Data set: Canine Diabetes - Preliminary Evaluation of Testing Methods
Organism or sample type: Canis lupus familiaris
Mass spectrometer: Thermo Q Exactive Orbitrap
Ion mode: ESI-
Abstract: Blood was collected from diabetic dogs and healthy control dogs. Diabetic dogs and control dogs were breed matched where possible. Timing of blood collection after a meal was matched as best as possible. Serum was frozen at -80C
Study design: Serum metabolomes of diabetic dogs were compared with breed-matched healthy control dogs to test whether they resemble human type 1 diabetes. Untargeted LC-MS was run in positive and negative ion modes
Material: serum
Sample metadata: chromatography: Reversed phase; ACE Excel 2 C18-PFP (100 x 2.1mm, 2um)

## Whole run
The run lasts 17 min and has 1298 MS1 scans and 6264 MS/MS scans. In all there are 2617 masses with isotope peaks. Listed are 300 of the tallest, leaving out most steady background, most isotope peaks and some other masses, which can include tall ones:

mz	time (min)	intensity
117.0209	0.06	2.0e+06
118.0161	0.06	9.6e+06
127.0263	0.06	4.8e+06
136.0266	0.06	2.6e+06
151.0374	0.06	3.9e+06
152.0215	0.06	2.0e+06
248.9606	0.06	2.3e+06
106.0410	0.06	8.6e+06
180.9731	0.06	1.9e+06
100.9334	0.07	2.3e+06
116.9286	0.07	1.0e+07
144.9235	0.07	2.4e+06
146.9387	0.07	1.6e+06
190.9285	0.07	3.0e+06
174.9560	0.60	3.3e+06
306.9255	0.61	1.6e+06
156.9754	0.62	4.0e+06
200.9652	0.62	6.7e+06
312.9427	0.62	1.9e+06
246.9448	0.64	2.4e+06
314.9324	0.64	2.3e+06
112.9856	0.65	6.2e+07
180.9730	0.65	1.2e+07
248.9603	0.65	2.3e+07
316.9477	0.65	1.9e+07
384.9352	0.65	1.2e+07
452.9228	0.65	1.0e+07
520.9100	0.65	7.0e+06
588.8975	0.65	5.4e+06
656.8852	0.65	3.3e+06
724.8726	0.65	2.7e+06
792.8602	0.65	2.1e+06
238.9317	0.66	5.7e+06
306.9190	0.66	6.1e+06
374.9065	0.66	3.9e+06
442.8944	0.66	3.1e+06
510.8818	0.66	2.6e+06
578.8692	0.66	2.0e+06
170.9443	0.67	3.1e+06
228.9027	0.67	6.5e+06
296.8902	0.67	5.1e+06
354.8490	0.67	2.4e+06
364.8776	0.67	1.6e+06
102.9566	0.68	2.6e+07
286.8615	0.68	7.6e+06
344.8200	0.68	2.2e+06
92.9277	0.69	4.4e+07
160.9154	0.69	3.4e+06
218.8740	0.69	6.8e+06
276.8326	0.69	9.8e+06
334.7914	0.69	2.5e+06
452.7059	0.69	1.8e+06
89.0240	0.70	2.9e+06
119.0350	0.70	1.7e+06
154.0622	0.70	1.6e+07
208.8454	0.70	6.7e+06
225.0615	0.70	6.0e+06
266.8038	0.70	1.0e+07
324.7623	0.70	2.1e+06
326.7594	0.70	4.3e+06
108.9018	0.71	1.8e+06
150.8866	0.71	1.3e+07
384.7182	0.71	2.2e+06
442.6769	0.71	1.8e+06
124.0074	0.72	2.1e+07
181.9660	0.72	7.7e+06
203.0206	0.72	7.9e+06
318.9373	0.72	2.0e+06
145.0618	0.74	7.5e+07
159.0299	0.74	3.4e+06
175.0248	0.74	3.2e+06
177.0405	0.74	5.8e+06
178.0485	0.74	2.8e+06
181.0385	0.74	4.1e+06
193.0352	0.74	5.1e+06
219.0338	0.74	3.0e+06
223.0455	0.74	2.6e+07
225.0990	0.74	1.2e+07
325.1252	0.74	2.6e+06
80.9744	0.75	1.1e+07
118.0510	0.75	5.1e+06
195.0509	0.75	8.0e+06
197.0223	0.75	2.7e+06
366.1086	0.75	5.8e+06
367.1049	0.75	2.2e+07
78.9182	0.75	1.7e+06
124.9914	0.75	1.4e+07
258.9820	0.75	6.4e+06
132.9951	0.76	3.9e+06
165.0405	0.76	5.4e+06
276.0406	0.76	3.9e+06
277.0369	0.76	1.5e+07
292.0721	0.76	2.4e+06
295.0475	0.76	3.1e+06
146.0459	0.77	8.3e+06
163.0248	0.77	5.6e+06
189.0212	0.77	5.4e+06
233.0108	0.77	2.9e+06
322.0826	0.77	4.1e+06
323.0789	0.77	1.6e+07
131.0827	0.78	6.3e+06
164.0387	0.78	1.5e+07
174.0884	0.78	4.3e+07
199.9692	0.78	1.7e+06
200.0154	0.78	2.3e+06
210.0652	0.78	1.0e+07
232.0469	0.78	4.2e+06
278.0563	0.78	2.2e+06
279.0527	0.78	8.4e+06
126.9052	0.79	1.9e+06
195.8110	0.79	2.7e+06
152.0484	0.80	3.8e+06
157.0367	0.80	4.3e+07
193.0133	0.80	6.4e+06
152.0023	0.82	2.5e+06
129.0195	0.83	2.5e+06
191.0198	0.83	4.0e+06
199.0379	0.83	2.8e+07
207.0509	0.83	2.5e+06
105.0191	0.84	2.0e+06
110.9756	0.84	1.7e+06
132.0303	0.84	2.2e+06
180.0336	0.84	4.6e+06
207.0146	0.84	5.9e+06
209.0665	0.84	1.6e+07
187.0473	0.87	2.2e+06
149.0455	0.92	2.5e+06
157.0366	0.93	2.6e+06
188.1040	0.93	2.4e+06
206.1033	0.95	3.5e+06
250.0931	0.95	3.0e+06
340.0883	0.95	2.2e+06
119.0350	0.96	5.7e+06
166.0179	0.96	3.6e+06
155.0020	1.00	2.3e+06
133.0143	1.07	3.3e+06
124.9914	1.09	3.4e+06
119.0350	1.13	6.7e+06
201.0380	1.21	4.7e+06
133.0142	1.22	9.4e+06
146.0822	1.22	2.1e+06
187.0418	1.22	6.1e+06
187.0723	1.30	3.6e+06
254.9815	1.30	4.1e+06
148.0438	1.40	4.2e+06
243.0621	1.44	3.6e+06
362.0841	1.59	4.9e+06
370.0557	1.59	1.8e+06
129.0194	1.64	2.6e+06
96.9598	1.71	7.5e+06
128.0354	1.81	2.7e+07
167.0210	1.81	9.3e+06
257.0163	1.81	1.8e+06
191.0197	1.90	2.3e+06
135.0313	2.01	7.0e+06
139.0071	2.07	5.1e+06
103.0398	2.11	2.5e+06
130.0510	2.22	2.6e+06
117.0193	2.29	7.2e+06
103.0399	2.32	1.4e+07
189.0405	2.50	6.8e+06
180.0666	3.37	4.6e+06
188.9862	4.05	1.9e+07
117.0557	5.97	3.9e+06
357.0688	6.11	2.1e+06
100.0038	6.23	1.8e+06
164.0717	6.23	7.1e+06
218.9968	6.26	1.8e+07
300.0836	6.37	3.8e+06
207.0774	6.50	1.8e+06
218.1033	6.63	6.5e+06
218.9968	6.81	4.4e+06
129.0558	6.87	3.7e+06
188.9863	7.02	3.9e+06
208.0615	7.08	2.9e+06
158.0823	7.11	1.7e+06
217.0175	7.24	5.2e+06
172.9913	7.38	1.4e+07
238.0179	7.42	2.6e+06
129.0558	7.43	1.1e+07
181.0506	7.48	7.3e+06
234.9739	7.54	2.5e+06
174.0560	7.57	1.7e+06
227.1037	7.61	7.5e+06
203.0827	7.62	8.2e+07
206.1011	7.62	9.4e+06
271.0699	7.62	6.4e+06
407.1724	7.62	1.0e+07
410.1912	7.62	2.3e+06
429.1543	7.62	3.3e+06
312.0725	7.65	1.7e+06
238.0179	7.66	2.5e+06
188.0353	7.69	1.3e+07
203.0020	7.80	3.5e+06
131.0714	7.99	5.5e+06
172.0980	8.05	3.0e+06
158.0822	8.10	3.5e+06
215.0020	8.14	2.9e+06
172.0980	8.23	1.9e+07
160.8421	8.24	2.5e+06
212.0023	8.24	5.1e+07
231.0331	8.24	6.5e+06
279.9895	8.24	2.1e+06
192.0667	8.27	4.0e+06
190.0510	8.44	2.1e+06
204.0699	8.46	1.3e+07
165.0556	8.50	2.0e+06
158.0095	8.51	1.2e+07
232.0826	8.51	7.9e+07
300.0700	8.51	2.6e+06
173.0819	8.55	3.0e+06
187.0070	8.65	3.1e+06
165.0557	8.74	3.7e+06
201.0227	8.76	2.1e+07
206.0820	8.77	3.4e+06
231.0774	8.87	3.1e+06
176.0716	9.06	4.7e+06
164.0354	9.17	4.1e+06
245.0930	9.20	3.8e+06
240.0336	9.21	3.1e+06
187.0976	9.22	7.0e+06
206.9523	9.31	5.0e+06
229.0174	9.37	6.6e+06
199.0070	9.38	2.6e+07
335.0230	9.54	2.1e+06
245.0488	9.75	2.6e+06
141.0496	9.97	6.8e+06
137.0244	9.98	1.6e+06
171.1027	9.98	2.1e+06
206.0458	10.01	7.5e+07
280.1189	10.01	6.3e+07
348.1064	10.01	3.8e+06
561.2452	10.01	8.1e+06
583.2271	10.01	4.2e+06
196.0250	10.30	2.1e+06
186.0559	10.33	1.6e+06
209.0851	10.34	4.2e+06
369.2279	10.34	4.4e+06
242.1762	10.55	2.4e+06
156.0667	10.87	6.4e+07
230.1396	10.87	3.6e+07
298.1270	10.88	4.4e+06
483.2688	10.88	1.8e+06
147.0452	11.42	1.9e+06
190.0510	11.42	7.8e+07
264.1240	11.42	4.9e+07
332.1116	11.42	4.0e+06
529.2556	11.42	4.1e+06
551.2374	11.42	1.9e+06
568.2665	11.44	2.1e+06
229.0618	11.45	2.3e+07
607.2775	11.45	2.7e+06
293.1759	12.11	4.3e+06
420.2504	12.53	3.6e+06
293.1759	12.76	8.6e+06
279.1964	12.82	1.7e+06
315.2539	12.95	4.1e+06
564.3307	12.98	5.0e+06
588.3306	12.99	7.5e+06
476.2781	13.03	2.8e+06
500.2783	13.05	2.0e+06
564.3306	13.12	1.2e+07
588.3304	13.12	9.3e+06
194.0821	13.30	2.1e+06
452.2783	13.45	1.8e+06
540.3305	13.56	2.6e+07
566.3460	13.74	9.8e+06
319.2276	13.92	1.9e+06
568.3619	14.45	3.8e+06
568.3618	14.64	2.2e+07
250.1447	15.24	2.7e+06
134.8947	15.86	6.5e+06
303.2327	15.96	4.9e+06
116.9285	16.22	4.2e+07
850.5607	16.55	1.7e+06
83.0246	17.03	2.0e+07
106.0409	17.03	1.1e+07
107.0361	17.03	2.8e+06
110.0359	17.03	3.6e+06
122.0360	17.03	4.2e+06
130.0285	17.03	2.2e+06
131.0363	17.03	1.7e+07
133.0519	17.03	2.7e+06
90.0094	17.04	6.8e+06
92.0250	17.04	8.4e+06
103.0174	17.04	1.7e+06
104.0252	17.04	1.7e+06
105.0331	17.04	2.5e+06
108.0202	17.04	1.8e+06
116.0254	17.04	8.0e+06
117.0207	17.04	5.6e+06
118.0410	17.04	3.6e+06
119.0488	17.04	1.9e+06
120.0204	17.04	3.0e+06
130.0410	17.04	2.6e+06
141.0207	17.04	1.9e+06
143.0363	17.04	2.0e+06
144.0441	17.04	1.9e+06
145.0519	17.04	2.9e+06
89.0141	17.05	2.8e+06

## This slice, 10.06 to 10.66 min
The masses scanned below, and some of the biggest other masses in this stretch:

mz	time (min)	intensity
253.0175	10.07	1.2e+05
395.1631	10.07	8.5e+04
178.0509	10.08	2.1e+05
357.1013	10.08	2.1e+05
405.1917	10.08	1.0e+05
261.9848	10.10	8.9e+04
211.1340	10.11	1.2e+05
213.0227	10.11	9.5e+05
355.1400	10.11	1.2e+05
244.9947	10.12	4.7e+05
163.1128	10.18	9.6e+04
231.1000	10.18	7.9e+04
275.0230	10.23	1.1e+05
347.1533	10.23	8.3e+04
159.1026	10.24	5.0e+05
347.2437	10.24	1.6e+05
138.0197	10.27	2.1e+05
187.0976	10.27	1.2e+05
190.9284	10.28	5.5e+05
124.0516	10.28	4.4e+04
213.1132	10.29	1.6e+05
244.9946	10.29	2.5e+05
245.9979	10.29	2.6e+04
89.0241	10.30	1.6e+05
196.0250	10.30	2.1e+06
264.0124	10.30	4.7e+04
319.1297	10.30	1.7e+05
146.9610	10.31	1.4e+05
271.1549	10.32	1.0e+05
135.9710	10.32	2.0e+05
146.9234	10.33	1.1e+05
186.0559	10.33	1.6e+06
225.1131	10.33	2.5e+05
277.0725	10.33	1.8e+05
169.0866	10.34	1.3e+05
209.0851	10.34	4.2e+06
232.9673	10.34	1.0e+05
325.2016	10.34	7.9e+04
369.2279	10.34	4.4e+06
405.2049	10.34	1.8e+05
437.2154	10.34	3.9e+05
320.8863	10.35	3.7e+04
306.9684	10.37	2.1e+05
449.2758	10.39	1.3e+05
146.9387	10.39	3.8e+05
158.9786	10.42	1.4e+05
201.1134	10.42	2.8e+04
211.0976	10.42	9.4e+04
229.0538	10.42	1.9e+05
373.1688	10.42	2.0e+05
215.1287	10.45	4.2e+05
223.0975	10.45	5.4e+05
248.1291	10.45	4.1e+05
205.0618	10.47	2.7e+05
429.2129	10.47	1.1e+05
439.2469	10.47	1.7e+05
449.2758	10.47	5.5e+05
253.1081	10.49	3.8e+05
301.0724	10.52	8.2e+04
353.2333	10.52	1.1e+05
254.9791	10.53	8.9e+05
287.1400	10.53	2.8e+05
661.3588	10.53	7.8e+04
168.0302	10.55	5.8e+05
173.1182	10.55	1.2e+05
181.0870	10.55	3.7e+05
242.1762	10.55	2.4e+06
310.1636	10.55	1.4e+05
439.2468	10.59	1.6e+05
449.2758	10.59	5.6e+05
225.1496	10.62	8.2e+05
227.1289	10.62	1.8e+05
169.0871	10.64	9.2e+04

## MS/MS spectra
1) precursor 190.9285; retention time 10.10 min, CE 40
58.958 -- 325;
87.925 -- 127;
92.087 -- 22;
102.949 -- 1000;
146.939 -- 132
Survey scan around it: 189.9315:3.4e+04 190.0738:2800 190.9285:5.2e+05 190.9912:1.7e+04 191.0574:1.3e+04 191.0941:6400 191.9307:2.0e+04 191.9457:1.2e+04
Likely inorganic or metal-containing ion.

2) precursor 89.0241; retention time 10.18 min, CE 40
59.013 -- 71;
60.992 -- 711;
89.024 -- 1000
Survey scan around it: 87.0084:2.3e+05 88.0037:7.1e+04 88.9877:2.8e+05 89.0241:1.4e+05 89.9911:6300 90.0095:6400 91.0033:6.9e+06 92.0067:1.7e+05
Ion C3H5O3-, likely [M-H]- of C3H6O3; structure open. A better scan would help confirm this. The spectrum may be mixed.
Candidates for C3H6O3 [M-H]-, with the chance of each: 32% Lactic acid, CC(O)C(=O)O; 13% Dihydroxyacetone, O=C(CO)CO; 8% oxetane-2,2-diol, OC1(O)CCO1; 6% 3-hydroxypropionic acid, O=C(O)CCO; 5% prop-2-ene-1,1,1-triol, C=CC(O)(O)O; 36% other
Fragment ions: 59.013: C2H3O2- (CH2O lost); 60.992: CHO3- (C2H4 lost); 89.024: C3H5O3- precursor

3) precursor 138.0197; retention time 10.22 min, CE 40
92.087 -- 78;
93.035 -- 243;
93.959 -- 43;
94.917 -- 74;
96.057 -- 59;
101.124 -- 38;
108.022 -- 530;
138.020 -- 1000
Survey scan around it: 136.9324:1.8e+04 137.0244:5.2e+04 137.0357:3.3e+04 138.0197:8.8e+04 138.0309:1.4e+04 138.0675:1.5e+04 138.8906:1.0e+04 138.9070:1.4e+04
[M-H]- of C6H5NO3; best candidate, uncertain: 4-Nitrophenol, O=[N+]([O-])c1ccc(O)cc1.

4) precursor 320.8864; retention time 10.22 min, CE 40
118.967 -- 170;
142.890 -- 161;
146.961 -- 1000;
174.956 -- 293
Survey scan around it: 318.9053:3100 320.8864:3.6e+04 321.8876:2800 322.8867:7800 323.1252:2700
Likely inorganic or metal-containing ion.

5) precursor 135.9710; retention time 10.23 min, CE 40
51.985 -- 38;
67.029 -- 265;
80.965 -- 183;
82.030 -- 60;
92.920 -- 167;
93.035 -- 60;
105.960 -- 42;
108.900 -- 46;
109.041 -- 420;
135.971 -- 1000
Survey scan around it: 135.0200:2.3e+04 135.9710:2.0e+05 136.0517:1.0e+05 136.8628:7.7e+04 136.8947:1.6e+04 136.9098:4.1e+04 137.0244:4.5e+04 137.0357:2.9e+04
Ion C2H2NO4S-, likely [M-H]- of C2H3NO4S; structure open.

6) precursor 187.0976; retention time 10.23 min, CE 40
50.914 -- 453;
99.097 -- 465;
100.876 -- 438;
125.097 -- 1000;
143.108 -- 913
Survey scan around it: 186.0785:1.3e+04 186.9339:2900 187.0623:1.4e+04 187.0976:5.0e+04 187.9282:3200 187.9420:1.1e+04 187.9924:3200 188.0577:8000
The ion is C9H15O4-.
Fragment ions: 125.097: C8H13O- (CH2O3 lost); 143.108: C8H15O2- (CO2 lost)

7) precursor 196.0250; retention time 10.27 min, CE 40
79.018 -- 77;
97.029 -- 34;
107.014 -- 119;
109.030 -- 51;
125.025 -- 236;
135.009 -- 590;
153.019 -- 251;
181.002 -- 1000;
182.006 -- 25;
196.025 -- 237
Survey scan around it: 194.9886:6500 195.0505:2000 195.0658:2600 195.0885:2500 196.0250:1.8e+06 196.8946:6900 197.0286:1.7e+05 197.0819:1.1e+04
The ion is C8H6NO5-.
Fragment ions: 79.018: C5H3O-; 109.030: C6H5O2- (C2HNO3 lost); 125.025: C6H5O3- (C2HNO2 lost); 153.019: C7H5O4- (HNCO lost); 196.025: C8H6NO5- precursor

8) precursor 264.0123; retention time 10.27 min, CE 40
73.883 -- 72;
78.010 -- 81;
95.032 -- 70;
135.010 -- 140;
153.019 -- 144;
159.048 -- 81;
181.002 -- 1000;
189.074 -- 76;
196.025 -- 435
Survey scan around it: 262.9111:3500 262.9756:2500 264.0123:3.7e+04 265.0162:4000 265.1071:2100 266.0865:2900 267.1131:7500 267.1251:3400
[M-H+HCOONa]- of C8H7NO5; best candidate, uncertain: 5-Nitrovanillin, COc1cc(C=O)cc([N+](=O)[O-])c1O. Another ion of the same compound would help confirm this.
Fragment ions: 153.019: C7H5O4-; 196.025: C8H6NO5- (CHNaO2 lost)

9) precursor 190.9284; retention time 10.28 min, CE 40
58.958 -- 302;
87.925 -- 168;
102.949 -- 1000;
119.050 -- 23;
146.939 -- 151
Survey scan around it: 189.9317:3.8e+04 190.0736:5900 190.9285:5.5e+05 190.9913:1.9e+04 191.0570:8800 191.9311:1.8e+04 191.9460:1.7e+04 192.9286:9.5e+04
Likely inorganic or metal-containing ion.

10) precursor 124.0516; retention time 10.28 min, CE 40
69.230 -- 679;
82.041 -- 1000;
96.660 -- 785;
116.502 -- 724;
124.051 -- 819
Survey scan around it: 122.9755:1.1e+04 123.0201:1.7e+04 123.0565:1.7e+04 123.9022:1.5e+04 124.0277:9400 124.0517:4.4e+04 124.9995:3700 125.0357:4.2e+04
The ion is C5H6N3O-. A better scan would help confirm this.

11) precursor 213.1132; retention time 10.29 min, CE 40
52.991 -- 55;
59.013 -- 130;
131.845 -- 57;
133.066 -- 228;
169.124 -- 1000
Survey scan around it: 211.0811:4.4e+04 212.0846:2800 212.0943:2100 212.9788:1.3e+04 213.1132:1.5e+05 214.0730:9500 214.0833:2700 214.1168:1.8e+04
Ion C11H17O4-, likely [M-H]- of C11H18O4; structure open.
Fragment ions: 59.013: C2H3O2-; 133.066: C9H9O-; 169.124: C10H17O2- (CO2 lost)

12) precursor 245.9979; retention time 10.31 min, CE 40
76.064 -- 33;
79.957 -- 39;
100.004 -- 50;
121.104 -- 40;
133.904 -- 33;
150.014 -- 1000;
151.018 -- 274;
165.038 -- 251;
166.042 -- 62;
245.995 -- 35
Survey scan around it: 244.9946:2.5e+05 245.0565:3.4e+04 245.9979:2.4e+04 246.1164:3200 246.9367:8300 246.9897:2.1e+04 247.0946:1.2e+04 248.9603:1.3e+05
Ion C9H9O4S2-, likely [M-H]- of C9H10O4S2; structure open. The selected precursor is its M+1 isotope peak.

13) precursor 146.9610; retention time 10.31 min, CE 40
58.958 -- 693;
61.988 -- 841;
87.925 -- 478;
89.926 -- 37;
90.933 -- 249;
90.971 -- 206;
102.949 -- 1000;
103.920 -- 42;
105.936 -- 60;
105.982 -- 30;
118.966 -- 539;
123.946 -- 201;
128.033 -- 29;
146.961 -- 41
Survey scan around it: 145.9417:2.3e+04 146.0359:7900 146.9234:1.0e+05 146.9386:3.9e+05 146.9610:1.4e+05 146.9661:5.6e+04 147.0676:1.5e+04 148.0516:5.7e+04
Likely inorganic or metal-containing ion. The spectrum may be mixed.

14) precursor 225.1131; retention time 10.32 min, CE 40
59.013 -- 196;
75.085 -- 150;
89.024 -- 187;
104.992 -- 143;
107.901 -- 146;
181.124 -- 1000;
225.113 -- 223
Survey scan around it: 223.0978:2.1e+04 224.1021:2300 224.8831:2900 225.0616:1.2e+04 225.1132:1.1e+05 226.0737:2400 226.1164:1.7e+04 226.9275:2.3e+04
The ion is C12H17O4-.
Fragment ions: 59.013: C2H3O2-; 89.024: C3H5O3-; 181.124: C11H17O2- (CO2 lost); 225.113: C12H17O4- precursor

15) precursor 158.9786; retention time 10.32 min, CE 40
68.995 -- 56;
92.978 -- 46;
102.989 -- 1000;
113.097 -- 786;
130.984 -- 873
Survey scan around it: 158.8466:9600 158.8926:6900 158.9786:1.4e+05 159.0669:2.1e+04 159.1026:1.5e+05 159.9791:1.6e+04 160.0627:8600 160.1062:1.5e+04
Probably not a sample metabolite as such: magnesium adduct ion, MgC3H3O6-. The spectrum may be mixed.

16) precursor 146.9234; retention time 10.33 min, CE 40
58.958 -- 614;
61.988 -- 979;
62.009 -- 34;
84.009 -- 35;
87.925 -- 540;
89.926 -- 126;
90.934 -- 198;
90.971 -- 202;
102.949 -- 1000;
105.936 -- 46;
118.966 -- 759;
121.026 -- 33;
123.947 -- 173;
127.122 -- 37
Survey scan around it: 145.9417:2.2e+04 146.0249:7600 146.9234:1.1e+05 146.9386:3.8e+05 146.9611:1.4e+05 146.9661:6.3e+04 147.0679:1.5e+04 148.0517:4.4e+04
Likely inorganic or metal-containing ion. The spectrum may be mixed.

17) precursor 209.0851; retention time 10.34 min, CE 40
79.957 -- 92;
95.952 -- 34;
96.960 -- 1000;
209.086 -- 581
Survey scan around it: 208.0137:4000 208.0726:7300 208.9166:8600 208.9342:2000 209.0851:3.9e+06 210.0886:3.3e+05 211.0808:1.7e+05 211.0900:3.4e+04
Likely inorganic or metal-containing ion.

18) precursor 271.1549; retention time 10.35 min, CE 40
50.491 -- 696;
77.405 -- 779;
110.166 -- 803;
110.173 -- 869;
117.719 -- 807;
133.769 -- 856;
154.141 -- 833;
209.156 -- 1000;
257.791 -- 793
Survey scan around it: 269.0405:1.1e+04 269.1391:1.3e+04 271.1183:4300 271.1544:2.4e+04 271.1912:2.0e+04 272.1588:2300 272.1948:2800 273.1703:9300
Best ion formula, uncertain: C14H23O5-. A better scan would help confirm this. Some main peaks are unassigned, so the spectrum may be mixed. The spectrum may be mixed.

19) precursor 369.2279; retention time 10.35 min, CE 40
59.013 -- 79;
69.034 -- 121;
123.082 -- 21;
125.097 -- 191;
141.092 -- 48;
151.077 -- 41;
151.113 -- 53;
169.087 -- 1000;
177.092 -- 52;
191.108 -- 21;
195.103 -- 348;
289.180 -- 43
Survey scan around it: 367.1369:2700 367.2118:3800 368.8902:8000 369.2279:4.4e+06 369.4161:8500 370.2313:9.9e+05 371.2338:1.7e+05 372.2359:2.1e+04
Neutral formula C20H34O6 ([M-H]-); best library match TXB2, SMILES CCCCCC(O)C=CC1OC(O)CC(O)C1CC=CCCCC(=O)O.
Fragment ions: 59.013: C2H3O2- acetate or sugar cross-ring ion; 69.034: C4H5O-; 125.097: C8H13O- from *C=CC(O)CCCCC; 141.092: C8H13O2-; 151.077: C9H11O2-; 151.113: C10H15O-; 169.087: C9H13O3-; 177.092: C11H13O2-; 191.108: C12H15O2-; 195.103: C11H15O3-; 289.180: C18H25O3-

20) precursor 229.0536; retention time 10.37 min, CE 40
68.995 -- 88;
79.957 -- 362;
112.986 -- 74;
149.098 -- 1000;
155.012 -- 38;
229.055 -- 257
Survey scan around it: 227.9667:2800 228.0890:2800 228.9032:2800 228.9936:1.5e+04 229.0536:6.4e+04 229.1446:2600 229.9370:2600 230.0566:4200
Ion C10H13O4S-, likely [M-H]- of C10H14O4S; structure open.
Candidates for C10H14O4S [M-H]-, with the chance of each: 8% thymol sulfate, Cc1ccc(C(C)C)c(OS(=O)(=O)O)c1; 4% (2-methyl-5-propan-2-ylphenyl) hydrogen sulfate, Cc1ccc(C(C)C)cc1OS(=O)(=O)O; 88% other
Fragment ions: 149.098: C10H13O- (SO3 lost); 229.055: C10H13O4S- precursor

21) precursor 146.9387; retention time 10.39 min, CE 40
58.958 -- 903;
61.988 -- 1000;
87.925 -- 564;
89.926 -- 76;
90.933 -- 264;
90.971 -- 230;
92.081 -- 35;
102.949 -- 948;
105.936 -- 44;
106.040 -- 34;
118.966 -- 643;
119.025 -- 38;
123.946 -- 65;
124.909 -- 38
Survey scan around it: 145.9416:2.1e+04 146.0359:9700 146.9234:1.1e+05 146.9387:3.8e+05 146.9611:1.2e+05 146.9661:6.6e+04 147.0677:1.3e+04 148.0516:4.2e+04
Likely inorganic or metal-containing ion.

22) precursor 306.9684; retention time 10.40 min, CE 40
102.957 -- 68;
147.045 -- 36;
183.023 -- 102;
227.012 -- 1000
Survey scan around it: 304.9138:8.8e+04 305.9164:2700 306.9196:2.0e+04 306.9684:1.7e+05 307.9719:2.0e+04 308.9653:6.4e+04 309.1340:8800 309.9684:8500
Best ion formula, uncertain: C10H8ClO7S-.
Fragment ions: 183.023: C9H8ClO2-; 227.012: C10H8ClO4- (SO3 lost)

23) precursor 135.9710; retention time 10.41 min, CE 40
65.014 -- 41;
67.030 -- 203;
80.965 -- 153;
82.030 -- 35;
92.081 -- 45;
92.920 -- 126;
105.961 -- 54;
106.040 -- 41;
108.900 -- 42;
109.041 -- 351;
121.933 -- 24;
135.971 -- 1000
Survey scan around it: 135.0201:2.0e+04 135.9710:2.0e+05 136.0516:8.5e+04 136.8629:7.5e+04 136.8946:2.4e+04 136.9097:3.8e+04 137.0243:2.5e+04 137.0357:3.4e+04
Ion C2H2NO4S-, likely [M-H]- of C2H3NO4S; structure open.

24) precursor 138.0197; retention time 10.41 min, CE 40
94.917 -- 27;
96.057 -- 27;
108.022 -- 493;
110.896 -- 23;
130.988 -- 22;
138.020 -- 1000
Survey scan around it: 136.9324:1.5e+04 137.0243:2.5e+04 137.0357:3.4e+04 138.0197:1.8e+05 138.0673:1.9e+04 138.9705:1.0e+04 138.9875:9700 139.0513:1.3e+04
[M-H]- of C6H5NO3; best candidate, uncertain: 4-Nitrophenol, O=[N+]([O-])c1ccc(O)cc1.

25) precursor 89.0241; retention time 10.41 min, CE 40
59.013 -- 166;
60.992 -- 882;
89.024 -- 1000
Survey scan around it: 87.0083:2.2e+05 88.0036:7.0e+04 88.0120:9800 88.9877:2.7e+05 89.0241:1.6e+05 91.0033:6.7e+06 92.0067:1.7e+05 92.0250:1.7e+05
Ion C3H5O3-, likely [M-H]- of C3H6O3; structure open. A better scan would help confirm this. The spectrum may be mixed.
Candidates for C3H6O3 [M-H]-, with the chance of each: 14% Methoxyacetic acid, COCC(=O)O; 11% 2-hydroperoxypropanal, CC(C=O)OO; 10% oxetane-2,2-diol, OC1(O)CCO1; 6% Glyceraldehyde, O=CC(O)CO; 5% 3-hydroxypropionic acid, O=C(O)CCO; 54% other
Fragment ions: 59.013: C2H3O2- (CH2O lost); 60.992: CHO3- (C2H4 lost); 89.024: C3H5O3- precursor

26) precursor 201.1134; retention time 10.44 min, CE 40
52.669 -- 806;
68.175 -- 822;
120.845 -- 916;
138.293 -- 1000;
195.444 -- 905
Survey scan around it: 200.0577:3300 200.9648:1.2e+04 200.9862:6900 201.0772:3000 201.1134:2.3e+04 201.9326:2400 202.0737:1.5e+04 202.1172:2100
The ion is C10H17O4-. A better scan would help confirm this. Some main peaks are unassigned, so the spectrum may be mixed. The spectrum may be mixed.

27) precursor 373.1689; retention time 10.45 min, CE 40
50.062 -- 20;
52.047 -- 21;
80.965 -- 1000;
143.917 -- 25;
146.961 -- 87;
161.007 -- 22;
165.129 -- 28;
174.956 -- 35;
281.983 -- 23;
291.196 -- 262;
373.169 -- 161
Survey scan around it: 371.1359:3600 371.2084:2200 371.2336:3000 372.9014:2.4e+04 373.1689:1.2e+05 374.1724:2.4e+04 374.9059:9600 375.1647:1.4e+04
C18H29O6S- fits the precursor's mass; [M-H]- of C18H30O6S. Structure not assigned.
Fragment ions: 80.965: HO3S-; 291.196: C18H27O3- (H2O3S lost); 373.169: C18H29O6S- precursor

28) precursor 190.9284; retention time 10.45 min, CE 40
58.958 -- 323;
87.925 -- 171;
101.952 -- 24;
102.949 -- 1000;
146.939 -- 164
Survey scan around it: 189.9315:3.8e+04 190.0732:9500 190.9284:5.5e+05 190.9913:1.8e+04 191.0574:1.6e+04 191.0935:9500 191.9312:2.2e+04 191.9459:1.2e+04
Likely inorganic or metal-containing ion.

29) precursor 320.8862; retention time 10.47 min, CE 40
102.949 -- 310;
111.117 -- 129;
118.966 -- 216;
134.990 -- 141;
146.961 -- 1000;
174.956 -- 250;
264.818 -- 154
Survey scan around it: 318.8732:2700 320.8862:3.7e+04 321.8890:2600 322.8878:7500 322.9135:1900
Likely inorganic or metal-containing ion.

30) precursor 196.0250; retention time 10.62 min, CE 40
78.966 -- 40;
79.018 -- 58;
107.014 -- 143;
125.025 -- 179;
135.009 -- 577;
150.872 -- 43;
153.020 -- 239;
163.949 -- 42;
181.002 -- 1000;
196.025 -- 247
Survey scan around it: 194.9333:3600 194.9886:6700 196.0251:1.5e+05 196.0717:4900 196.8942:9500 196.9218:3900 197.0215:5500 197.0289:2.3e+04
This mass peaks at the same time as that of scan 8, and together they fit one molecule, C8H7NO5, as [M-H+HCOONa]- there and [M-H]- here. The ion is then C8H6NO5-.
Candidates for C8H7NO5 [M-H]-, with the chance of each: 57% 5-Nitrovanillin, COc1cc(C=O)cc([N+](=O)[O-])c1O; 43% other
Fragment ions: 79.018: C5H3O-; 125.025: C6H5O3- (C2HNO2 lost); 153.020: C7H5O4- (HNCO lost); 196.025: C8H6NO5- precursor

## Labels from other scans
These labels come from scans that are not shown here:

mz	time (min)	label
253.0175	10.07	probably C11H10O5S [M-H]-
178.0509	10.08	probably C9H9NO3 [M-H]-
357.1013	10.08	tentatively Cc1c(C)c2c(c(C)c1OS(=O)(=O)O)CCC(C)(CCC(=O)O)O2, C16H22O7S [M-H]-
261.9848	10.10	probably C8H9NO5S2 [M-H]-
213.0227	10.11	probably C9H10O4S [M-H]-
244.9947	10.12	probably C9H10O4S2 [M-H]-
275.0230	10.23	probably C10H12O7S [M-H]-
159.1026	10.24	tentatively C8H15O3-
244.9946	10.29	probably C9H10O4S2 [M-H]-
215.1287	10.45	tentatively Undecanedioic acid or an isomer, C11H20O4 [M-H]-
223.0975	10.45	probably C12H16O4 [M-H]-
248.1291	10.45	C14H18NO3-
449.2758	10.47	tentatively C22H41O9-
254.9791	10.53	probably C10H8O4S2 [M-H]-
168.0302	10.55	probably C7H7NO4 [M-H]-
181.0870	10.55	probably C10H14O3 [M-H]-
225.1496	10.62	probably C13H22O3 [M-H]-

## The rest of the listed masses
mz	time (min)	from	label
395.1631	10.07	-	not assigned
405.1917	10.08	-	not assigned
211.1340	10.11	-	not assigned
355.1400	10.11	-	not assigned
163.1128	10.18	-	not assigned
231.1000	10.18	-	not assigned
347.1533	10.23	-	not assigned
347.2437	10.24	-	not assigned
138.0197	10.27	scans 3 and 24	tentatively 4-Nitrophenol, C6H5NO3 [M-H]-, usually a lab contaminant
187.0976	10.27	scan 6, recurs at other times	C9H15O4- (perhaps background, or a peak's tail)
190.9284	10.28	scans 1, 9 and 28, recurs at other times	probably an inorganic or metal-containing ion (perhaps background, or a peak's tail)
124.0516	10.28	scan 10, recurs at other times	probably C5H6N3O- (perhaps background, or a peak's tail)
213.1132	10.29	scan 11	probably C11H18O4 [M-H]-
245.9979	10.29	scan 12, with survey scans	probably an isotope peak of 244.9946
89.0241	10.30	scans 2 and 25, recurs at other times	probably C3H6O3 [M-H]- (the spectrum may be mixed) (perhaps background, or a peak's tail)
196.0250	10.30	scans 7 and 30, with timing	probably [M-H]- of the molecule that gives 264.0124 (tentatively 5-Nitrovanillin)
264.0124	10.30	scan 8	tentatively 5-Nitrovanillin, C8H7NO5 [M-H+HCOONa]-
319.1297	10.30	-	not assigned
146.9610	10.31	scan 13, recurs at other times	probably an inorganic or metal-containing ion (perhaps background, or a peak's tail)
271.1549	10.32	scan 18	tentatively C14H23O5- (the spectrum may be mixed)
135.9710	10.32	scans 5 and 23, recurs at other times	probably C2H3NO4S [M-H]- (perhaps background, or a peak's tail)
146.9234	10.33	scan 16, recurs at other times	probably an inorganic or metal-containing ion (perhaps background, or a peak's tail)
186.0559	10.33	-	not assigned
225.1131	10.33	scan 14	C12H17O4-
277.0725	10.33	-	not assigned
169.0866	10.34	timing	probably an in-source fragment of the molecule that gives 369.2279 (putatively TXB2)
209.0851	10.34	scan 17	probably an inorganic or metal-containing ion
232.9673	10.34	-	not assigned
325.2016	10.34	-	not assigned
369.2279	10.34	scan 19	putatively TXB2, C20H34O6 [M-H]-
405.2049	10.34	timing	probably [M+Cl]- of the molecule that gives 369.2279 (putatively TXB2)
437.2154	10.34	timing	probably [M-H+HCOONa]- of the molecule that gives 369.2279 (putatively TXB2)
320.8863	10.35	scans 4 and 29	probably an inorganic or metal-containing ion
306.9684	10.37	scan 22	tentatively C10H8ClO7S-
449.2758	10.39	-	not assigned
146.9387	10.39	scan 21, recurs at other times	probably an inorganic or metal-containing ion (perhaps background, or a peak's tail)
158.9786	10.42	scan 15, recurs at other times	probably a magnesium adduct ion (perhaps background, or a peak's tail)
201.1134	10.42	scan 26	probably C10H17O4- (the spectrum may be mixed)
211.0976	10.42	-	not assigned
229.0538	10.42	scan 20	probably C10H14O4S [M-H]-
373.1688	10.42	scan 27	probably C18H30O6S [M-H]-
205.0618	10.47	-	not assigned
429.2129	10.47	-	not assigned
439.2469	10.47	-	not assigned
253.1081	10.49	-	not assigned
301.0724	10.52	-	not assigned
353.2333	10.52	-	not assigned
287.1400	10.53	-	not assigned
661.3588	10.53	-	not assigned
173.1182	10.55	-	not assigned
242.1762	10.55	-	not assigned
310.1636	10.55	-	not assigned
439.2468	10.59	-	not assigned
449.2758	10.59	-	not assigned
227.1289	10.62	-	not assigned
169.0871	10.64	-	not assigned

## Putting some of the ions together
- At 10.30 min, 2 masses probably come from one molecule, tentatively 5-Nitrovanillin (C8H7NO5): 264.0124 [M-H+HCOONa]- and 196.0250 [M-H]-.
- At 10.34 min, 4 masses probably come from one molecule, putatively TXB2 (C20H34O6): 369.2279 [M-H]-, 405.2049 [M+Cl]-, 437.2154 [M-H+HCOONa]- and 169.0866 fragment.